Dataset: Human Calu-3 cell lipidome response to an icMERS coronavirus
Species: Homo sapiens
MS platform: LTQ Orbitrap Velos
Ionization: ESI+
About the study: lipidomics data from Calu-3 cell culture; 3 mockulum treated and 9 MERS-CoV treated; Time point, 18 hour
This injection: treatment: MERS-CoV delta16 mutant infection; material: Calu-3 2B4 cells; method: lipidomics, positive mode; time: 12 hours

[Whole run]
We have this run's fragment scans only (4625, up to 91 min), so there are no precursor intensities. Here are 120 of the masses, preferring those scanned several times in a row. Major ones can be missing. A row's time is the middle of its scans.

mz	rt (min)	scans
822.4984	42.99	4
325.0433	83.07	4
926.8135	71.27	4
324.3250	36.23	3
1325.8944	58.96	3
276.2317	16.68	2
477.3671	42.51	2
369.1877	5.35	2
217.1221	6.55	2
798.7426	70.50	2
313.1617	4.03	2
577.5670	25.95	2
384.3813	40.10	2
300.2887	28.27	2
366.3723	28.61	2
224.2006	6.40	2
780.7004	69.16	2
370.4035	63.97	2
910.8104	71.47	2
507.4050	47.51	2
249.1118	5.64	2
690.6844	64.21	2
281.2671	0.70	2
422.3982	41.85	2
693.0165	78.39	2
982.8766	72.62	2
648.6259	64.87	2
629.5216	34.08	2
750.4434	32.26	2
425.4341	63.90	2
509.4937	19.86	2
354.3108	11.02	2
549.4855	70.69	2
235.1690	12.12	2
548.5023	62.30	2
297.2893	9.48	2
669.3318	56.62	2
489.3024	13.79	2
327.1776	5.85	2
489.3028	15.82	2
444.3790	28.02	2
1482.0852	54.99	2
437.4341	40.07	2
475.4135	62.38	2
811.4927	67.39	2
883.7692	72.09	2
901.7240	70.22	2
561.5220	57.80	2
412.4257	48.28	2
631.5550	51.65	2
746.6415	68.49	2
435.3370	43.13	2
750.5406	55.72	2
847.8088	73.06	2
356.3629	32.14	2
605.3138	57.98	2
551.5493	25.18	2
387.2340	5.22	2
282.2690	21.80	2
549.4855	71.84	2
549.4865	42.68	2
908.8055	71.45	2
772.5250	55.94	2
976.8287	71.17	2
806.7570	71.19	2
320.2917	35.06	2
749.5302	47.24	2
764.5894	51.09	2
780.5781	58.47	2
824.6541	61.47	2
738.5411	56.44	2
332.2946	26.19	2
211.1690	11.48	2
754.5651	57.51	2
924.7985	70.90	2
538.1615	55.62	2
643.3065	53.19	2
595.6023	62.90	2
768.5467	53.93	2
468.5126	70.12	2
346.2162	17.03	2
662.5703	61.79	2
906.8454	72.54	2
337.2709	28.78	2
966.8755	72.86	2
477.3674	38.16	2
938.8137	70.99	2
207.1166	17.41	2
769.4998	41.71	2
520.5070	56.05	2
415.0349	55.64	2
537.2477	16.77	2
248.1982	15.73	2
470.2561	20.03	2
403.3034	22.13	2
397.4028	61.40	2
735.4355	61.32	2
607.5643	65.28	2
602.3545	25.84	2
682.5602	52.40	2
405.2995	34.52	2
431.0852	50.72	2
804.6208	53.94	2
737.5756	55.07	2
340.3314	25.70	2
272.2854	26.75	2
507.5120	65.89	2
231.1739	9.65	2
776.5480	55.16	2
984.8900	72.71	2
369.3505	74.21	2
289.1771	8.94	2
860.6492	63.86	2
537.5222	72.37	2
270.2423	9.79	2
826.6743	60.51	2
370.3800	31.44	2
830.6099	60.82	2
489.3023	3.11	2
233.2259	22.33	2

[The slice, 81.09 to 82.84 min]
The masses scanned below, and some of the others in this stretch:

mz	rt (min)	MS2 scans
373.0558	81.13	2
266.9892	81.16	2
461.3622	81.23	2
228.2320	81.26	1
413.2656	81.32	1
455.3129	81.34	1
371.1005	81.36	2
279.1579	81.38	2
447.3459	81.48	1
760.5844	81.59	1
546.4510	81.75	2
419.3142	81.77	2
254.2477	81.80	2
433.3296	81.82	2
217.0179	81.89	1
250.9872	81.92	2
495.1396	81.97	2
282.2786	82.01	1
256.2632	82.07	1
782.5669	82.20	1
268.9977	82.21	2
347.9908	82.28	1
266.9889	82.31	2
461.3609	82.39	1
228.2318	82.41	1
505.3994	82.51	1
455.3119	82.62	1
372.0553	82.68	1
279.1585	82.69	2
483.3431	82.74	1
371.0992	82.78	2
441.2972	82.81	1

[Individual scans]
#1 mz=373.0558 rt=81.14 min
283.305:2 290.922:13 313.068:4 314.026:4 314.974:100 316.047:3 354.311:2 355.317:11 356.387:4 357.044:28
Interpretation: Likely inorganic or metal-containing ion. A better scan would help confirm this. (p = 0.78)

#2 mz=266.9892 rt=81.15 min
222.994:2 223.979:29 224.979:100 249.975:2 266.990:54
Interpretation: Likely inorganic or metal-containing ion. (p = 0.80)

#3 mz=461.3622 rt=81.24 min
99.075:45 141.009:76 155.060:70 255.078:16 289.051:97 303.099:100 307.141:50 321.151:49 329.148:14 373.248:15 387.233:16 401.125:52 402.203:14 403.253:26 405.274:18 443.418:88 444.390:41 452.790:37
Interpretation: Best ion formula, uncertain: C29H49O4+. A better scan would help confirm this. Some main peaks are unassigned, so the spectrum may be mixed.

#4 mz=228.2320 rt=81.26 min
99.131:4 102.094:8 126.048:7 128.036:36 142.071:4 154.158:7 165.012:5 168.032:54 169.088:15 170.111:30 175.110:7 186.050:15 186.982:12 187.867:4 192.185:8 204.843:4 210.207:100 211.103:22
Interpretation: Best ion formula, uncertain: C14H30NO+. A better scan would help confirm this. Some main peaks are unassigned, so the spectrum may be mixed.

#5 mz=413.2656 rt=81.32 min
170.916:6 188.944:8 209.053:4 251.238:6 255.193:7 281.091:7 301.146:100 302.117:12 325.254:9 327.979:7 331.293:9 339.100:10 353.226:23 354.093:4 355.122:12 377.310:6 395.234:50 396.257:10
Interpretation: Best ion formula, uncertain: C24H38NaO4+.

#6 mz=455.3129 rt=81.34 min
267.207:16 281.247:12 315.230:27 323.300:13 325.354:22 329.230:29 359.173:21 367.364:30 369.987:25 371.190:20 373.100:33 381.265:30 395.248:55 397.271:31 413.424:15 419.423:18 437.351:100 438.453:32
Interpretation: Best ion formula, uncertain: C27H44NaO4+. Another ion of the same compound would help confirm this.

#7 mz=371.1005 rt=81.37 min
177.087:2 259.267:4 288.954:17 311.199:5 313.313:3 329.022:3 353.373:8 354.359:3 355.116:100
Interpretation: Likely siloxane background ion. A better scan would help confirm this. (p = 0.93)

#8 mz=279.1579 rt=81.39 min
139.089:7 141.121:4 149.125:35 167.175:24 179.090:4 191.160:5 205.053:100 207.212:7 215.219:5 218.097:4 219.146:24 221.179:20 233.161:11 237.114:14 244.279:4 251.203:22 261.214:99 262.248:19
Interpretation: The ion is C16H23O4+. A better scan would help confirm this. Some main peaks are unassigned, so the spectrum may be mixed.

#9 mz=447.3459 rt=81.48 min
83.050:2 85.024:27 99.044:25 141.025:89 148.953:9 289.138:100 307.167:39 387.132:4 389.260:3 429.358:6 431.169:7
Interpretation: Best ion formula, uncertain: C28H47O4+. A better scan would help confirm this. Some main peaks are unassigned, so the spectrum may be mixed.

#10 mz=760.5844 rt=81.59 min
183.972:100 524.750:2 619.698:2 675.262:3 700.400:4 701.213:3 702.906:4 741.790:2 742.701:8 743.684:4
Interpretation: The ion is C42H83NO8P+. A better scan would help confirm this. Some main peaks are unassigned, so the spectrum may be mixed.

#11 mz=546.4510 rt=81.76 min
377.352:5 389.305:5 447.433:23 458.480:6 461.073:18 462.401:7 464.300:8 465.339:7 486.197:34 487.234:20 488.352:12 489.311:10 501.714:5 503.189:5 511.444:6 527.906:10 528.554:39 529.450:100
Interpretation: Best ion formula, uncertain: C34H60NO4+.

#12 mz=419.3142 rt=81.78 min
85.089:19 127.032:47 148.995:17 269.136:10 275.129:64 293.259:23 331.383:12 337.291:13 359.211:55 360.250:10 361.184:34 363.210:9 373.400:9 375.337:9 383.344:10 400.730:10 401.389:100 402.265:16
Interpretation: Best ion formula, uncertain: C26H43O4+. A better scan would help confirm this. Some main peaks are unassigned, so the spectrum may be mixed.

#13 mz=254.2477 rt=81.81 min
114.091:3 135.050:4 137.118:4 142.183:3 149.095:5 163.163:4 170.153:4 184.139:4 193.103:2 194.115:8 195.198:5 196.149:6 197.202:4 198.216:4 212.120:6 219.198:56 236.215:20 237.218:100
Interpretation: The ion is C16H32NO+. A better scan would help confirm this.

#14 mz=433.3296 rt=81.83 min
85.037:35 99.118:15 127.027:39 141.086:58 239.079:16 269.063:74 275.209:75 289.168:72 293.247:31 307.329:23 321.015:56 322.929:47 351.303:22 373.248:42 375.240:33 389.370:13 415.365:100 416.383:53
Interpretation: Best ion formula, uncertain: C27H45O4+. A better scan would help confirm this. Some main peaks are unassigned, so the spectrum may be mixed.

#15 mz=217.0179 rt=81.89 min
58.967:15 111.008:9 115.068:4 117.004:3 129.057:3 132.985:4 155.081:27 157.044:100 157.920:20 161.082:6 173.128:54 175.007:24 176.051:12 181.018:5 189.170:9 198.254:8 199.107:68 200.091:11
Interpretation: Neutral losses: C2H2O to 175.007. Fragments with one fitting formula: 111.008 C5H3O3+.

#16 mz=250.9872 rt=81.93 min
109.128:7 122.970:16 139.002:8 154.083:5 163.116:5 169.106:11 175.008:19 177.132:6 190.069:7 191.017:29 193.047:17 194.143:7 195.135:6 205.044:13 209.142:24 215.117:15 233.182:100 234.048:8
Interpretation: Likely inorganic or metal-containing ion. A better scan would help confirm this. (p = 0.78)

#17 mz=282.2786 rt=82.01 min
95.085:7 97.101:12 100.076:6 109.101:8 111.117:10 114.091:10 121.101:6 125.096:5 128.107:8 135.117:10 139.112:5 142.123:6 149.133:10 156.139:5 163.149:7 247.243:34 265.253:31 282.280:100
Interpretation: A weak lead: FA 18:1 amide, C18H35NO, [M+H]+. (p = 0.61).
Assigned peaks: m/z 95.085 C7H11+; m/z 97.101 C7H13+; m/z 100.076 C5H10NO+; m/z 109.101 C8H13+; m/z 111.117 C8H15+; m/z 114.091 C6H12NO+; m/z 121.101 C9H13+; m/z 125.096 C8H13O+; m/z 128.107 C7H14NO+; m/z 135.117 C10H15+; m/z 139.112 C9H15O+; m/z 142.123 C8H16NO+; m/z 149.133 C11H17+; m/z 156.139 C9H18NO+; m/z 247.243 C18H31+ (H2O + NH3 lost); m/z 265.253 C18H33O+ (NH3 lost); m/z 282.280 C18H36NO+ precursor

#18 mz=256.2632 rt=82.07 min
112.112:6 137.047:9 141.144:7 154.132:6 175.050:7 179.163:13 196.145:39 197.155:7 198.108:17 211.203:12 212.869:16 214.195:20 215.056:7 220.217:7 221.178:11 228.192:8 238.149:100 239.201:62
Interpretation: Best ion formula, uncertain: C16H34NO+. A better scan would help confirm this. Some main peaks are unassigned, so the spectrum may be mixed.

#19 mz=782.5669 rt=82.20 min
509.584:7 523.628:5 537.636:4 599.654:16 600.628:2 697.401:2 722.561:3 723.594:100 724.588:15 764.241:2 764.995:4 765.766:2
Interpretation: Best ion formula, uncertain: C44H81NO8P+.

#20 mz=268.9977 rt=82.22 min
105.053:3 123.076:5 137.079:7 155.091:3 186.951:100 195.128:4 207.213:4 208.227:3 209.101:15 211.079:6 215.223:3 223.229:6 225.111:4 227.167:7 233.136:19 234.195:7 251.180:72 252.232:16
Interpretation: Probably not a sample metabolite as such: salt cluster ion, C6H9O6Na4+. A better scan would help confirm this. (p = 0.95)

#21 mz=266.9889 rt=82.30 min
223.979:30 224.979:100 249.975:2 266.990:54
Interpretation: Likely inorganic or metal-containing ion. (p = 0.80)

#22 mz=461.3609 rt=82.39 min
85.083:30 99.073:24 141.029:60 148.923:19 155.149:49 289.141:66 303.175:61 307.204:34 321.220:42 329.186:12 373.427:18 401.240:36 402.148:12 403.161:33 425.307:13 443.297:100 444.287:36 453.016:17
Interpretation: Best ion formula, uncertain: C29H49O4+. A better scan would help confirm this. Some main peaks are unassigned, so the spectrum may be mixed.

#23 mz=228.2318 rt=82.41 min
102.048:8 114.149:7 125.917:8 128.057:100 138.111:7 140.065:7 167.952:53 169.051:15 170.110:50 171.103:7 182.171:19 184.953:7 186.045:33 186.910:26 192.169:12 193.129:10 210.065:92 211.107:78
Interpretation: Best ion formula, uncertain: C14H30NO+. A better scan would help confirm this. Some main peaks are unassigned, so the spectrum may be mixed.

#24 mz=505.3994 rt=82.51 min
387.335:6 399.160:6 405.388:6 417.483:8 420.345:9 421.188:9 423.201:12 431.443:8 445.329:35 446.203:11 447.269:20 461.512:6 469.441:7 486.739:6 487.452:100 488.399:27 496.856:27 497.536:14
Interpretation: Best ion formula, uncertain: C30H53N2O4+. A better scan would help confirm this.

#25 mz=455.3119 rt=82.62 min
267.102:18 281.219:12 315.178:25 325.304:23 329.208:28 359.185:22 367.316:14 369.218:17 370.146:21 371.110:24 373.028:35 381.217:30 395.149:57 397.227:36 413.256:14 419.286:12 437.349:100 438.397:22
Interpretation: Best ion formula, uncertain: C27H44NaO4+. Another ion of the same compound would help confirm this.

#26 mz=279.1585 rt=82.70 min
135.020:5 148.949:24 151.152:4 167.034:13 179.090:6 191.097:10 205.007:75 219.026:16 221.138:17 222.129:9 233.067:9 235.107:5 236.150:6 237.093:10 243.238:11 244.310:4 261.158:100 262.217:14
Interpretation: The ion is C16H23O4+. A better scan would help confirm this. Some main peaks are unassigned, so the spectrum may be mixed.

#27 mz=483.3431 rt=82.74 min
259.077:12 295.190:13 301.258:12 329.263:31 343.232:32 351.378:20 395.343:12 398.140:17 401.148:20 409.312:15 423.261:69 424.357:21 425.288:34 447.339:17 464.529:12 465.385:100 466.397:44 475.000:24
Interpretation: Best ion formula, uncertain: C29H48NaO4+. Another ion of the same compound would help confirm this.

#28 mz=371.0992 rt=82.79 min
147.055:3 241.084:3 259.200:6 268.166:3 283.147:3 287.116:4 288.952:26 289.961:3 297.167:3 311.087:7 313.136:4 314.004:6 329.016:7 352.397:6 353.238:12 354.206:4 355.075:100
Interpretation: Likely siloxane background ion. A better scan would help confirm this. (p = 0.93)

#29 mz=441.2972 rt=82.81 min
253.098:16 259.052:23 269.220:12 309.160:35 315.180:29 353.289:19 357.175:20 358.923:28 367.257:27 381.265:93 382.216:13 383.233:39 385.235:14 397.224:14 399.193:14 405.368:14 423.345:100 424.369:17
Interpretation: Best ion formula, uncertain: C26H42NaO4+. A better scan would help confirm this.

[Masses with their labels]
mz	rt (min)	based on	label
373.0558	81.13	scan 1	probably an inorganic or metal-containing ion
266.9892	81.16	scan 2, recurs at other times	probably an inorganic or metal-containing ion (perhaps background, or a peak's tail)
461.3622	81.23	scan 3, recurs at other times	tentatively C29H49O4+ (the spectrum may be mixed) (perhaps background, or a peak's tail)
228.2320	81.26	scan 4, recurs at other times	tentatively C14H30NO+ (the spectrum may be mixed) (perhaps background, or a peak's tail)
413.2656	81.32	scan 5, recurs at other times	tentatively C24H38NaO4+ (perhaps background, or a peak's tail)
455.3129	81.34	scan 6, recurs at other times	tentatively C27H44NaO4+ (perhaps background, or a peak's tail)
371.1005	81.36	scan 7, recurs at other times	probably a siloxane background ion (perhaps background, or a peak's tail)
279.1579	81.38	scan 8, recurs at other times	probably C16H23O4+ (the spectrum may be mixed) (perhaps background, or a peak's tail)
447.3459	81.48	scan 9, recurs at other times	tentatively C28H47O4+ (the spectrum may be mixed) (perhaps background, or a peak's tail)
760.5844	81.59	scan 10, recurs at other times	probably C42H83NO8P+ (the spectrum may be mixed) (perhaps background, or a peak's tail)
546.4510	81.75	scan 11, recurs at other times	tentatively C34H60NO4+ (perhaps background, or a peak's tail)
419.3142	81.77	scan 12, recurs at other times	tentatively C26H43O4+ (the spectrum may be mixed) (perhaps background, or a peak's tail)
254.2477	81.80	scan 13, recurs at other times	probably C16H32NO+ (perhaps background, or a peak's tail)
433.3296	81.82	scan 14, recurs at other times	tentatively C27H45O4+ (the spectrum may be mixed) (perhaps background, or a peak's tail)
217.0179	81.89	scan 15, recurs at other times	unlabelled (perhaps background, or a peak's tail)
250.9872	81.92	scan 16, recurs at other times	probably an inorganic or metal-containing ion (perhaps background, or a peak's tail)
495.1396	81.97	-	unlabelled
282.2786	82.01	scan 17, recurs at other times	tentatively FA 18:1 amide, C18H35NO [M+H]+, usually a lab contaminant (perhaps background, or a peak's tail)
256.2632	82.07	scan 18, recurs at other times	tentatively C16H34NO+ (the spectrum may be mixed) (perhaps background, or a peak's tail)
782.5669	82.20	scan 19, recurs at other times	tentatively C44H81NO8P+ (perhaps background, or a peak's tail)
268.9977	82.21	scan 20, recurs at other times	probably a salt cluster ion (perhaps background, or a peak's tail)
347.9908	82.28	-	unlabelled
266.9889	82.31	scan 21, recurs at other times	probably an inorganic or metal-containing ion (perhaps background, or a peak's tail)
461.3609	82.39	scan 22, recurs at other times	tentatively C29H49O4+ (the spectrum may be mixed) (perhaps background, or a peak's tail)
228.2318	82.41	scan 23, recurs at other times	tentatively C14H30NO+ (the spectrum may be mixed) (perhaps background, or a peak's tail)
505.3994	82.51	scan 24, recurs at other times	tentatively C30H53N2O4+ (perhaps background, or a peak's tail)
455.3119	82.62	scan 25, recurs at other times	tentatively C27H44NaO4+ (perhaps background, or a peak's tail)
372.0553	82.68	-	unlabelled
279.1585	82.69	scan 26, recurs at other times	probably C16H23O4+ (the spectrum may be mixed) (perhaps background, or a peak's tail)
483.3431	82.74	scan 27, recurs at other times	tentatively C29H48NaO4+ (perhaps background, or a peak's tail)
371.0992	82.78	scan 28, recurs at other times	probably a siloxane background ion (perhaps background, or a peak's tail)
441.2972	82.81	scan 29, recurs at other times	tentatively C26H42NaO4+ (perhaps background, or a peak's tail)